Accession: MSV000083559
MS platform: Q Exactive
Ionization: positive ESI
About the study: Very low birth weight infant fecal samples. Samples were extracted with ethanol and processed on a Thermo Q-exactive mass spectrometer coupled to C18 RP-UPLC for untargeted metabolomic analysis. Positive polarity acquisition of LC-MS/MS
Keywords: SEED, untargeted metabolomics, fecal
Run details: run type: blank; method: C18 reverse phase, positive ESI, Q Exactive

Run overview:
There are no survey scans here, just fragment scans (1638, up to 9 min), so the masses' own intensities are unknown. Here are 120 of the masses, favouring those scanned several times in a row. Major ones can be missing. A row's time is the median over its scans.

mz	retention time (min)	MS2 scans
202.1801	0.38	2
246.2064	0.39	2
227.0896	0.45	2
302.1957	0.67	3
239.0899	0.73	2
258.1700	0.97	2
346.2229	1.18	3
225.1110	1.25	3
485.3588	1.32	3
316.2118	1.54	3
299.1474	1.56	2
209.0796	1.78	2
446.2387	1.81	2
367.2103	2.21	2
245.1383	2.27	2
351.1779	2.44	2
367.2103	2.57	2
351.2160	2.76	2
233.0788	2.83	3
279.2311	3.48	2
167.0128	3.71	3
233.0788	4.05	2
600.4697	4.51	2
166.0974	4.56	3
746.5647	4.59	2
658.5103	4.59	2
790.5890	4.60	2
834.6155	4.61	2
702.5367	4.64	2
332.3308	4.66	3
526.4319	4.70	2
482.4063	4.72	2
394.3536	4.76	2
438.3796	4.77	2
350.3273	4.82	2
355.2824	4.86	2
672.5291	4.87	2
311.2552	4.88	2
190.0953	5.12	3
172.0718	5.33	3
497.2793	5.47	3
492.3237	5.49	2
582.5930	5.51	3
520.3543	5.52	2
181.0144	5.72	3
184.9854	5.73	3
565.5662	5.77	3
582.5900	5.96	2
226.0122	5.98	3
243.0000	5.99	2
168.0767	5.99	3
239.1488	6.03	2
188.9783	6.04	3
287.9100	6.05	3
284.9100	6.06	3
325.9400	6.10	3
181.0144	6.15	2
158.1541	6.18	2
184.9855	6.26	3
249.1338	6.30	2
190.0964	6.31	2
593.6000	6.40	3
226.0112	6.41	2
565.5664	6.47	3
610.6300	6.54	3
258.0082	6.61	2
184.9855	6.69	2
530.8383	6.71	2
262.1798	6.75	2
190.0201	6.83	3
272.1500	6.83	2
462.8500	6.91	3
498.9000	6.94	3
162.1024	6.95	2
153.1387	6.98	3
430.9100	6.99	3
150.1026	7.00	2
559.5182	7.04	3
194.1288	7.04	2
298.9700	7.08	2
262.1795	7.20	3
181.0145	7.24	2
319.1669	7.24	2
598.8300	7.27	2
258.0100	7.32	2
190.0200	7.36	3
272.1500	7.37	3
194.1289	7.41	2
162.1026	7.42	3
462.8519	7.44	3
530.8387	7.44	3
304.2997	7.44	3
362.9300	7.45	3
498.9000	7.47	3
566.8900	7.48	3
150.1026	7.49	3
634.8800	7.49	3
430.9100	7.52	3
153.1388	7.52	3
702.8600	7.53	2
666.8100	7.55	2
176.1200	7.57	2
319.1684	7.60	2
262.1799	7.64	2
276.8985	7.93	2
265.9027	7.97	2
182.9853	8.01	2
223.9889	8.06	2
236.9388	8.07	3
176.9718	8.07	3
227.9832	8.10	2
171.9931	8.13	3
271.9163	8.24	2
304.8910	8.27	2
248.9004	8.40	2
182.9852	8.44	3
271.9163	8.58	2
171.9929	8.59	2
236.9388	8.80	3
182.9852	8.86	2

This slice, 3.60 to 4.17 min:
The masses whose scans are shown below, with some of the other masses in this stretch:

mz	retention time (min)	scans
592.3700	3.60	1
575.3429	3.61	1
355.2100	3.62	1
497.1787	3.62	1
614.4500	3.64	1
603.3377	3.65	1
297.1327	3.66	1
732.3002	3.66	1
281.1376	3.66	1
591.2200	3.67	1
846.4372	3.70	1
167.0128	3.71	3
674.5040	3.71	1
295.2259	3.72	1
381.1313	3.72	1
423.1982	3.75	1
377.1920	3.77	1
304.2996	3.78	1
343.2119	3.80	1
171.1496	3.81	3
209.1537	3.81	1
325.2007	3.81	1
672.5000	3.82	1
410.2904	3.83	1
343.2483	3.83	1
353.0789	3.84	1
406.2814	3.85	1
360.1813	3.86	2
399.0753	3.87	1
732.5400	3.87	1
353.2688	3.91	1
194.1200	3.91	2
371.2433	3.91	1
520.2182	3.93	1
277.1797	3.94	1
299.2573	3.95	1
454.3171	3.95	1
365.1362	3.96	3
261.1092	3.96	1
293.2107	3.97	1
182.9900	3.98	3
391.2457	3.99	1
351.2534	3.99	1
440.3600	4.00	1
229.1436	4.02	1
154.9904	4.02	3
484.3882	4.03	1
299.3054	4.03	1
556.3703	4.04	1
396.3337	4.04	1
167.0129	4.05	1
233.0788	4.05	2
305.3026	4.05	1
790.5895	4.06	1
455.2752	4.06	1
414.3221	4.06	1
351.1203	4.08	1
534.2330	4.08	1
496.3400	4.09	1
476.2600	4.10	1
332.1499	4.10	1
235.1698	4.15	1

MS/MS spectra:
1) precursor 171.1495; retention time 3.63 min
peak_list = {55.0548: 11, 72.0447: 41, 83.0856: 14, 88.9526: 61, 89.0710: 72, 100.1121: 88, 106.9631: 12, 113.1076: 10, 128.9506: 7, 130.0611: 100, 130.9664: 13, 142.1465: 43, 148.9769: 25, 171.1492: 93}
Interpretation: Ion C9H19N2O+, likely [M+H]+ of C9H18N2O; structure open.
Annotated peaks:
  171.1492: C9H19N2O+ precursor
  113.1076: C6H13N2+ (loss of C3H6O)
  100.1121: C6H14N+ (loss of C3H5NO)
  89.0710: C3H9N2O+ (loss of C6H10)
  83.0856: C6H11+ (loss of C3H8N2O)
  72.0447: C3H6NO+ (loss of C6H13N)
  55.0548: C4H7+

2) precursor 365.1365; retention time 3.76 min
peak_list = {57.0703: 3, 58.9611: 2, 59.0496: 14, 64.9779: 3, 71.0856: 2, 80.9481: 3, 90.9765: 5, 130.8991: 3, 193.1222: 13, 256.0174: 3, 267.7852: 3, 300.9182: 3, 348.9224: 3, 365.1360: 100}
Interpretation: Best ion formula, uncertain: C20H22NaO5+.
Annotated peaks:
  365.1360: C20H22NaO5+ precursor
  193.1222: C12H17O2+
  71.0856: C5H11+
  59.0496: C3H7O+
  57.0703: C4H9+

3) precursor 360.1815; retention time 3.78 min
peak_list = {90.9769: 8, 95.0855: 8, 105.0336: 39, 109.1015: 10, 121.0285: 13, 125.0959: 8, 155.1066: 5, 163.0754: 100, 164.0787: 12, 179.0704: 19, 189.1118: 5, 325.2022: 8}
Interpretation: Ion C20H26NO5+, likely [M+NH4]+ of C20H22O5; structure open. Likely class: Benzene and substituted derivatives.
Candidates for C20H22O5 [M+NH4]+, with the chance of each:
  Di(propylene glycol) dibenzoate, CC(COCC(C)OC(=O)c1ccccc1)OC(=O)c1ccccc1 (14%)
  2-(2-benzoyloxypropoxy)propyl benzoate, CC(COC(=O)c1ccccc1)OCC(C)OC(=O)c1ccccc1 (13%)
  3-(3-benzoyloxypropoxy)propyl benzoate, O=C(OCCCOCCCOC(=O)c1ccccc1)c1ccccc1 (9%)
  2-(1-benzoyloxypropan-2-yloxy)propyl benzoate, CC(COC(=O)c1ccccc1)OC(C)COC(=O)c1ccccc1 (5%)
  other (59%)
Annotated peaks:
  189.1118: C9H17O4+
  179.0704: C10H11O3+
  163.0754: C10H11O2+
  155.1066: C9H15O2+
  125.0959: C8H13O+
  121.0285: C7H5O2+
  109.1015: C8H13+
  105.0336: C7H5O+
  95.0855: C7H11+

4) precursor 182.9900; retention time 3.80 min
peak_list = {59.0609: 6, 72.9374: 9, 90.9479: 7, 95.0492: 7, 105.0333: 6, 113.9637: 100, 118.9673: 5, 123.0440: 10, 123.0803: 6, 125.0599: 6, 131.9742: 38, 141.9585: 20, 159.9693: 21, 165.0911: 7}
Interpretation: Reads as inorganic or metal-containing ion. A better scan would help confirm this.

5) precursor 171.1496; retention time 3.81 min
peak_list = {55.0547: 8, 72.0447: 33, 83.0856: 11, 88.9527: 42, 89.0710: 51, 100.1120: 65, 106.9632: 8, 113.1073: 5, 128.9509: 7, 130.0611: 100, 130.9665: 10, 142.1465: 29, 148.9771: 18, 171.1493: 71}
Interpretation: Ion C9H19N2O+, likely [M+H]+ of C9H18N2O; structure open.
Annotated peaks:
  171.1493: C9H19N2O+ precursor
  113.1073: C6H13N2+ (loss of C3H6O)
  100.1120: C6H14N+ (loss of C3H5NO)
  89.0710: C3H9N2O+ (loss of C6H10)
  83.0856: C6H11+ (loss of C3H8N2O)
  72.0447: C3H6NO+ (loss of C6H13N)
  55.0547: C4H7+

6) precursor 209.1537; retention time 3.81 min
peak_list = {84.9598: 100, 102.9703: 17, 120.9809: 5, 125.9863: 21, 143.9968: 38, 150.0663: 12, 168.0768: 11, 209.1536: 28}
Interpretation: Composition C13H21O2+; not identified further. A better scan would help confirm this. Much of the strong signal is not assigned to this ion.

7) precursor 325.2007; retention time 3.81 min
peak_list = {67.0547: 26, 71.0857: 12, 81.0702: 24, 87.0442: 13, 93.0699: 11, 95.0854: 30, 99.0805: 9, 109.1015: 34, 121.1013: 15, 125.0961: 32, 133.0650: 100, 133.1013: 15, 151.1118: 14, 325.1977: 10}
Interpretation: Best ion formula, uncertain: C18H29O5+. A better scan would help confirm this.
Candidates for C18H28O5 [M+H]+, with the chance of each:
  Hymeglusin, CC(=CC(=O)O)C=C(C)CC(C)CCCCC1OC(=O)C1CO (10%)
  other (90%)
Annotated peaks:
  325.1977: C18H29O5+ precursor
  151.1118: C10H15O+
  133.1013: C10H13+
  133.0650: C9H9O+
  125.0961: C8H13O+
  121.1013: C9H13+
  109.1015: C8H13+
  99.0805: C6H11O+
  95.0854: C7H11+
  93.0699: C7H9+
  87.0442: C4H7O2+
  81.0702: C6H9+
  71.0857: C5H11+
  67.0547: C5H7+

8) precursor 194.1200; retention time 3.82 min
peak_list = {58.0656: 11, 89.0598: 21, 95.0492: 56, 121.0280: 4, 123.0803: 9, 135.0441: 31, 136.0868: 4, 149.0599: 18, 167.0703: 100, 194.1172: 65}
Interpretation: Ion C11H16NO2+, likely [M+H]+ of C11H15NO2; structure open.
Annotated peaks:
  194.1172: C11H16NO2+ precursor
  149.0599: C9H9O2+ (loss of C2H7N)
  135.0441: C8H7O2+ (loss of C3H9N)
  123.0803: C8H11O+ (loss of C3H5NO)
  121.0280: C7H5O2+ (loss of C4H11N)
  95.0492: C6H7O+ (loss of C5H9NO)
  58.0656: C3H8N+

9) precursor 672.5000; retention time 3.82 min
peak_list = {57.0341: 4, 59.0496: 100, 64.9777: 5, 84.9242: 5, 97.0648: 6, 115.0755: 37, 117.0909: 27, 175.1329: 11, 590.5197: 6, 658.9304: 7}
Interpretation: Small ions: 59.0496 C3H7O+. Ranked ion formulas (unconfirmed): C44H66NO4+, score 0.15.

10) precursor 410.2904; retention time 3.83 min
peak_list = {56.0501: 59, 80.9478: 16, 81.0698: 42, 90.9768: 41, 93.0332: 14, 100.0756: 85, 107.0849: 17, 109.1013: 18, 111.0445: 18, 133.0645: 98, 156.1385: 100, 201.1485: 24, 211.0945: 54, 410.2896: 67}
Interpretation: Ion C23H40NO5+, likely [M+H]+ of C23H39NO5; structure open. A better scan would help confirm this.
Annotated peaks:
  410.2896: C23H40NO5+ precursor
  201.1485: C11H21O3+
  156.1385: C9H18NO+
  133.0645: C9H9O+
  111.0445: C6H7O2+
  109.1013: C8H13+
  107.0849: C8H11+
  100.0756: C5H10NO+
  93.0332: C6H5O+
  81.0698: C6H9+
  56.0501: C3H6N+

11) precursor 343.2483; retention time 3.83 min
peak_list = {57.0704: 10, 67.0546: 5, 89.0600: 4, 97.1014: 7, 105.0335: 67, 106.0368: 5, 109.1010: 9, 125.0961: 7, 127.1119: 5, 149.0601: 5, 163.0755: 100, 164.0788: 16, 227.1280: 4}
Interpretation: Ion C19H35O5+, likely [M+H]+ of C19H34O5; structure open. A better scan would help confirm this.
Annotated peaks:
  227.1280: C12H19O4+
  163.0755: C10H11O2+
  149.0601: C9H9O2+
  127.1119: C8H15O+
  125.0961: C8H13O+
  109.1010: C8H13+
  105.0335: C7H5O+
  97.1014: C7H13+
  67.0546: C5H7+
  57.0704: C4H9+

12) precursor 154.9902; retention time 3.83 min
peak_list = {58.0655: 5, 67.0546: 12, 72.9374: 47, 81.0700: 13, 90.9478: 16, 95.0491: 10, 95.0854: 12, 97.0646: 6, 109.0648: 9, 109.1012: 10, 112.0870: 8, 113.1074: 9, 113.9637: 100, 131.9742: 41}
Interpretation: Reads as iron adduct ion (FeC4H7N2O+).

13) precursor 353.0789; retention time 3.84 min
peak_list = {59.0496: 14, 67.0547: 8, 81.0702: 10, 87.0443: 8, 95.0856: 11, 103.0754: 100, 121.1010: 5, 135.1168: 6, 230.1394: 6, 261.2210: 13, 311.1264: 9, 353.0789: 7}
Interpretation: Small ions: 135.1168 C10H15+, 121.1010 C9H13+, 95.0856 C7H11+, 87.0443 C4H7O2+, 81.0702 C6H9+, 67.0547 C5H7+, 59.0496 C3H7O+. Ranked ion formulas (unconfirmed): C17H18ClO6+, score 0.11.

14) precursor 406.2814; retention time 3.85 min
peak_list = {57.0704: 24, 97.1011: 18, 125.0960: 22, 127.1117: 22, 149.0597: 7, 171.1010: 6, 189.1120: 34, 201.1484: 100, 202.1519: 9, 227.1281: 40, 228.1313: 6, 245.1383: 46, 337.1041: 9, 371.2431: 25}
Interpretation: Best ion formula, uncertain: C20H40NO7+.
Annotated peaks:
  371.2431: C20H35O6+ (loss of H2O + NH3)
  245.1383: C12H21O5+
  201.1484: C11H21O3+
  189.1120: C9H17O4+
  171.1010: C9H15O3+
  149.0597: C9H9O2+
  127.1117: C8H15O+
  125.0960: C8H13O+
  97.1011: C7H13+
  57.0704: C4H9+

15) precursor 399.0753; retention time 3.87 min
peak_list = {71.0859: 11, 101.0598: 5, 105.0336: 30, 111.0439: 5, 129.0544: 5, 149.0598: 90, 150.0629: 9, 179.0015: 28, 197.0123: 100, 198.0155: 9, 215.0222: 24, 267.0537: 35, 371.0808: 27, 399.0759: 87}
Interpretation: Precursor loses CO to 371.0808. Small ions: 71.0859 C5H11+. Ranked ion formulas (unconfirmed): C17H19O9S+, score 0.20.

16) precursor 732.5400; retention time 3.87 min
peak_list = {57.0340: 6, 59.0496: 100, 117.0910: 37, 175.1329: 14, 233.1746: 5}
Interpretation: Small ions: 59.0496 C3H7O+, 57.0340 C3H5O+. Ranked ion formulas (unconfirmed): C43H74NO8+, score 0.44.

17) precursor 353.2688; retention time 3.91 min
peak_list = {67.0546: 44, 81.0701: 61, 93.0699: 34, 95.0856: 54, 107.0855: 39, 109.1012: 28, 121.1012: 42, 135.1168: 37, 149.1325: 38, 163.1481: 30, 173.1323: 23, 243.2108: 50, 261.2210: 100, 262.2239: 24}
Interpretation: Tentatively the lipid MG 18:3 (C21H36O4, [M+H]+).
Annotated peaks:
  261.2210: C18H29O+ (loss of C3H8O3)
  243.2108: C18H27+
  173.1323: C13H17+
  163.1481: C12H19+
  149.1325: C11H17+
  135.1168: C10H15+
  121.1012: C9H13+
  109.1012: C8H13+
  107.0855: C8H11+
  95.0856: C7H11+
  93.0699: C7H9+
  81.0701: C6H9+
  67.0546: C5H7+

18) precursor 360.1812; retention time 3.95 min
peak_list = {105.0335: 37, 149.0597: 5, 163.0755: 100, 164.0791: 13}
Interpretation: [M+NH4]+ of C20H22O5; best candidate, uncertain: Di(propylene glycol) dibenzoate, CC(COCC(C)OC(=O)c1ccccc1)OC(=O)c1ccccc1. Likely class: Benzene and substituted derivatives.
Candidates for C20H22O5 [M+NH4]+, with the chance of each:
  Di(propylene glycol) dibenzoate, CC(COCC(C)OC(=O)c1ccccc1)OC(=O)c1ccccc1 (62%)
  2-(2-benzoyloxypropoxy)propyl benzoate, CC(COC(=O)c1ccccc1)OCC(C)OC(=O)c1ccccc1 (14%)
  2-(1-benzoyloxypropan-2-yloxy)propyl benzoate, CC(COC(=O)c1ccccc1)OC(C)COC(=O)c1ccccc1 (6%)
  3-(3-benzoyloxypropoxy)propyl benzoate, O=C(OCCCOCCCOC(=O)c1ccccc1)c1ccccc1 (4%)
  other (14%)
Annotated peaks:
  163.0755: C10H11O2+
  149.0597: C9H9O2+
  105.0335: C7H5O+

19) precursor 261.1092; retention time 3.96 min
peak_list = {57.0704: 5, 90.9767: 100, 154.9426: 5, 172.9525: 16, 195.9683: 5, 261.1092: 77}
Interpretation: Reads as inorganic or metal-containing ion.

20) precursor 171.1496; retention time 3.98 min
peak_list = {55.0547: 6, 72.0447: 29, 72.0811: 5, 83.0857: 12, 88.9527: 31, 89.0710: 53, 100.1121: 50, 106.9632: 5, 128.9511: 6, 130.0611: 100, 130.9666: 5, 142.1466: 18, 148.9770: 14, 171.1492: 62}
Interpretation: Ion C9H19N2O+, likely [M+H]+ of C9H18N2O; structure open.
Candidates for C9H18N2O [M+H]+, with the chance of each:
  2-amino-N-cyclohexylpropanamide, CC(N)C(=O)NC1CCCCC1 (25%)
  1-Cyclohexyl-3-ethylurea, CCNC(=O)NC1CCCCC1 (12%)
  other (63%)
Annotated peaks:
  171.1492: C9H19N2O+ precursor
  100.1121: C6H14N+ (loss of C3H5NO)
  89.0710: C3H9N2O+ (loss of C6H10)
  83.0857: C6H11+ (loss of C3H8N2O)
  72.0811: C4H10N+ (loss of C5H9NO)
  72.0447: C3H6NO+ (loss of C6H13N)
  55.0547: C4H7+

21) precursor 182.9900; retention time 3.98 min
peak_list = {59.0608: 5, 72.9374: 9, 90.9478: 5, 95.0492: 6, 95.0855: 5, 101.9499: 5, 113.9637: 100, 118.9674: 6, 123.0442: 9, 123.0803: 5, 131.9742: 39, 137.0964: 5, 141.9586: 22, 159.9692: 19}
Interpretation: Reads as inorganic or metal-containing ion.

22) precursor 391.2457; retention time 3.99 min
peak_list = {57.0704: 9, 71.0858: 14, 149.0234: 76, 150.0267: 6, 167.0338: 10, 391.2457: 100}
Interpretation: Ion C21H36NaO5+, likely [M+Na]+ of C21H36O5; structure open. A better scan would help confirm this.
Annotated peaks:
  391.2457: C21H36NaO5+ precursor
  167.0338: C8H7O4+
  149.0234: C8H5O3+
  71.0858: C5H11+
  57.0704: C4H9+

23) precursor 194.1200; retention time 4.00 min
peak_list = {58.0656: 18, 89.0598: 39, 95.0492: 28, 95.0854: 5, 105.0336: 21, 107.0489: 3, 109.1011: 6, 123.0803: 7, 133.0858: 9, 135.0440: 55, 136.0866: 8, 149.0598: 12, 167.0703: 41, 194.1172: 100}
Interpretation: Ion C11H16NO2+, likely [M+H]+ of C11H15NO2; structure open.
Annotated peaks:
  194.1172: C11H16NO2+ precursor
  149.0598: C9H9O2+ (loss of C2H7N)
  135.0440: C8H7O2+ (loss of C3H9N)
  123.0803: C8H11O+ (loss of C3H5NO)
  109.1011: C8H13+ (loss of C3H3NO2)
  107.0489: C7H7O+ (loss of C4H9NO)
  105.0336: C7H5O+ (loss of C4H11NO)
  95.0854: C7H11+ (loss of C4H5NO2)
  95.0492: C6H7O+ (loss of C5H9NO)
  58.0656: C3H8N+

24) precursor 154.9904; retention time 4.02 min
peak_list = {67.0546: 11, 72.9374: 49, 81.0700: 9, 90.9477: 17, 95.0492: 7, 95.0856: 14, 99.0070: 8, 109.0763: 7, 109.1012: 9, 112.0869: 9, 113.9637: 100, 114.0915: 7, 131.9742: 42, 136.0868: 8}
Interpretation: Reads as iron adduct ion (FeC4H7N2O+).

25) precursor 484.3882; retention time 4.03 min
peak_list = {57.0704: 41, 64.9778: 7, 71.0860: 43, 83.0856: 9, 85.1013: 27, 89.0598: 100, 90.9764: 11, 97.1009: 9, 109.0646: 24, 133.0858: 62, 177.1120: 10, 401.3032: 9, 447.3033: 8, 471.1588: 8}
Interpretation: Tentatively CCCCCCCCCCOCCOCCOCCOCCOCCOCCOCCO or a related isomer (C24H50O8, [M+NH4]+). Likely class: Organooxygen compounds.
Annotated peaks:
  177.1120: C8H17O4+
  133.0858: C6H13O3+
  109.0646: C7H9O+
  97.1009: C7H13+
  89.0598: C4H9O2+
  85.1013: C6H13+
  83.0856: C6H11+
  71.0860: C5H11+
  57.0704: C4H9+

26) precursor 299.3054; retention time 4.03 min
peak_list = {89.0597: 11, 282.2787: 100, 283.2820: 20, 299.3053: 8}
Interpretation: Ion C18H39N2O+, likely [M+H]+ of C18H38N2O; structure open.
Candidates for C18H38N2O [M+H]+, with the chance of each:
  N-(2-aminoethyl)hexadecanamide, CCCCCCCCCCCCCCCC(=O)NCCN (27%)
  CCCCCCCCCCCCCCC(=O)NCCCN (in silico) (8%)
  other (65%)
Annotated peaks:
  299.3053: C18H39N2O+ precursor
  282.2787: C18H36NO+ (loss of NH3)

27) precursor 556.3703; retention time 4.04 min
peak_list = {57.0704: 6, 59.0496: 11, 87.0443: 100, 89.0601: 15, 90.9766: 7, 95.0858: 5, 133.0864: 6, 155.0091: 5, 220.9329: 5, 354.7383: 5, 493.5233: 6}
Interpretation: Small ions: 133.0864 C6H13O3+, 95.0858 C7H11+, 89.0601 C4H9O2+, 87.0443 C4H7O2+, 59.0496 C3H7O+, 57.0704 C4H9+. Commonly read as 89.0601 (polyethylene glycol unit), though other structures fit.

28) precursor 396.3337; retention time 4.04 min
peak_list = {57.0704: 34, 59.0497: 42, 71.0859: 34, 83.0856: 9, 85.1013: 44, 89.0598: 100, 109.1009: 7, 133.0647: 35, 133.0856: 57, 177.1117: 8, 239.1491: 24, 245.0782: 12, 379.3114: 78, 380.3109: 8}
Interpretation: Ion C20H46NO6+, likely [M+NH4]+ of C20H42O6; structure open. Likely class: Organooxygen compounds.
Candidates for C20H42O6 [M+NH4]+, with the chance of each:
  2-[2-[2-[2-(2-decoxyethoxy)ethoxy]ethoxy]ethoxy]ethanol, CCCCCCCCCCOCCOCCOCCOCCOCCO (52%)
  CCCCC(C)CCCCOCCOCCOCCOCCOCCO (6%)
  CCCCCCC(C)CCOCCOCCOCCOCCOCCO (5%)
  CC(C)CCCCCCCOCCOCCOCCOCCOCCO (4%)
  CCCCCC(C)CCCOCCOCCOCCOCCOCCO (4%)
  other (29%)
Annotated peaks:
  239.1491: C10H23O6+
  177.1117: C8H17O4+
  133.0856: C6H13O3+
  133.0647: C9H9O+
  109.1009: C8H13+
  89.0598: C4H9O2+
  85.1013: C6H13+
  83.0856: C6H11+
  71.0859: C5H11+
  59.0497: C3H7O+
  57.0704: C4H9+

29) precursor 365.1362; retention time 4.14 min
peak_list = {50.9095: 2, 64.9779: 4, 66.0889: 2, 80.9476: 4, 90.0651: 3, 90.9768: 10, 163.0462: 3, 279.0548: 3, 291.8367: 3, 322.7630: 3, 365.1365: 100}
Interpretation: Best ion formula, uncertain: C20H22NaO5+. A better scan would help confirm this.

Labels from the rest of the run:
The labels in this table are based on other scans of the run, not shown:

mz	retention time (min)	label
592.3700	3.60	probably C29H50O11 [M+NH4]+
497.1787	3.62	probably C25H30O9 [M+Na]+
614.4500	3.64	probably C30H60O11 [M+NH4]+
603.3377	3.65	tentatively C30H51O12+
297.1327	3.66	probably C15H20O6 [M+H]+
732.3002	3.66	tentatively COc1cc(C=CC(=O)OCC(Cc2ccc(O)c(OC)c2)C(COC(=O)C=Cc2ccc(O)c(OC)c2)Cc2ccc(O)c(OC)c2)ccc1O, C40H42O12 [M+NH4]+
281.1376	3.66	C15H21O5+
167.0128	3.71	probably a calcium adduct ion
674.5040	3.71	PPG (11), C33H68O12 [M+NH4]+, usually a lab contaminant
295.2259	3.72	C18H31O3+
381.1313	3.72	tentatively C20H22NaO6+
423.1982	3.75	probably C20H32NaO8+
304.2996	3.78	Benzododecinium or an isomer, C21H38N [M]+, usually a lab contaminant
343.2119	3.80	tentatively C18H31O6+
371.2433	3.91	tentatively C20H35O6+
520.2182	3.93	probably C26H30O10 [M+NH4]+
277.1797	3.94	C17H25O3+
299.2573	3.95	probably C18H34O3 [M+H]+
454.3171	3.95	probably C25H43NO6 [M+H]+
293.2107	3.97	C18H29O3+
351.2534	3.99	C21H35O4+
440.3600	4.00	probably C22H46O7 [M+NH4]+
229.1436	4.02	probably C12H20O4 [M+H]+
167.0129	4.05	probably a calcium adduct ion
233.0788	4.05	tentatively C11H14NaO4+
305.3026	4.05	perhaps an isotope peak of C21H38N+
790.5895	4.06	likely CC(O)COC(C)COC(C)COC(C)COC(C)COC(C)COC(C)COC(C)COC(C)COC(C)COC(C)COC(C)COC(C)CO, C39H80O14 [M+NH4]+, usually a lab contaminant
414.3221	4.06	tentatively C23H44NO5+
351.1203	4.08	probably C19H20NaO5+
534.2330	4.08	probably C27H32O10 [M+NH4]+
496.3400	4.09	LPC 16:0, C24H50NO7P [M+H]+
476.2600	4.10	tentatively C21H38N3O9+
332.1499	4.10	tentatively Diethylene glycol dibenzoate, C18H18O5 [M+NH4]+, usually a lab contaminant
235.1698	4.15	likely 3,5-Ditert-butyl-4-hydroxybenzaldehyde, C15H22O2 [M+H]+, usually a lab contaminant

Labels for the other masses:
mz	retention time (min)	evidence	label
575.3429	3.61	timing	probably [M+H]+ of the molecule that gives 592.3700 (C29H50O11)
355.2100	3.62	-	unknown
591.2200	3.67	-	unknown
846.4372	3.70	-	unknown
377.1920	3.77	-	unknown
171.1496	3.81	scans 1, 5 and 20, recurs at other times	probably C9H18N2O [M+H]+ (perhaps background, or a peak's tail)
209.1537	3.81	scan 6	probably C13H21O2+ (the spectrum may be mixed)
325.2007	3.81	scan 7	tentatively C18H29O5+
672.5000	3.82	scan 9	unknown
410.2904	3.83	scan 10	probably C23H39NO5 [M+H]+
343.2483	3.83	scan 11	probably C19H34O5 [M+H]+
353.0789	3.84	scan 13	unknown
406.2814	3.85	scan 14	tentatively C20H40NO7+
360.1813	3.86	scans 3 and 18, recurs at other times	tentatively Di(propylene glycol) dibenzoate, C20H22O5 [M+NH4]+, usually a lab contaminant (perhaps background, or a peak's tail)
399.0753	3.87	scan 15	unknown
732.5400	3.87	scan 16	unknown
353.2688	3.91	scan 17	tentatively MG 18:3, C21H36O4 [M+H]+
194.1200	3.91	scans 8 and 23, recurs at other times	probably C11H15NO2 [M+H]+ (perhaps background, or a peak's tail)
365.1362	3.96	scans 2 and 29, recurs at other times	tentatively C20H22NaO5+ (perhaps background, or a peak's tail)
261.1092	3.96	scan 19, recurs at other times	probably an inorganic or metal-containing ion (perhaps background, or a peak's tail)
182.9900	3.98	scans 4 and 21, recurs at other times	probably an inorganic or metal-containing ion (perhaps background, or a peak's tail)
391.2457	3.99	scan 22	probably C21H36O5 [M+Na]+
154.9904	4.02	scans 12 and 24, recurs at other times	probably an iron adduct ion (perhaps background, or a peak's tail)
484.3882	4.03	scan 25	tentatively CCCCCCCCCCOCCOCCOCCOCCOCCOCCOCCO or an isomer, C24H50O8 [M+NH4]+, usually a lab contaminant
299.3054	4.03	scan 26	probably C18H38N2O [M+H]+
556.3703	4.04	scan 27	unknown
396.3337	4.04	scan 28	probably C20H42O6 [M+NH4]+
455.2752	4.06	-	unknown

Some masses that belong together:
- At 3.60 min, 2 masses probably come from one molecule, C29H50O11: 592.3700 [M+NH4]+ and 575.3429 [M+H]+.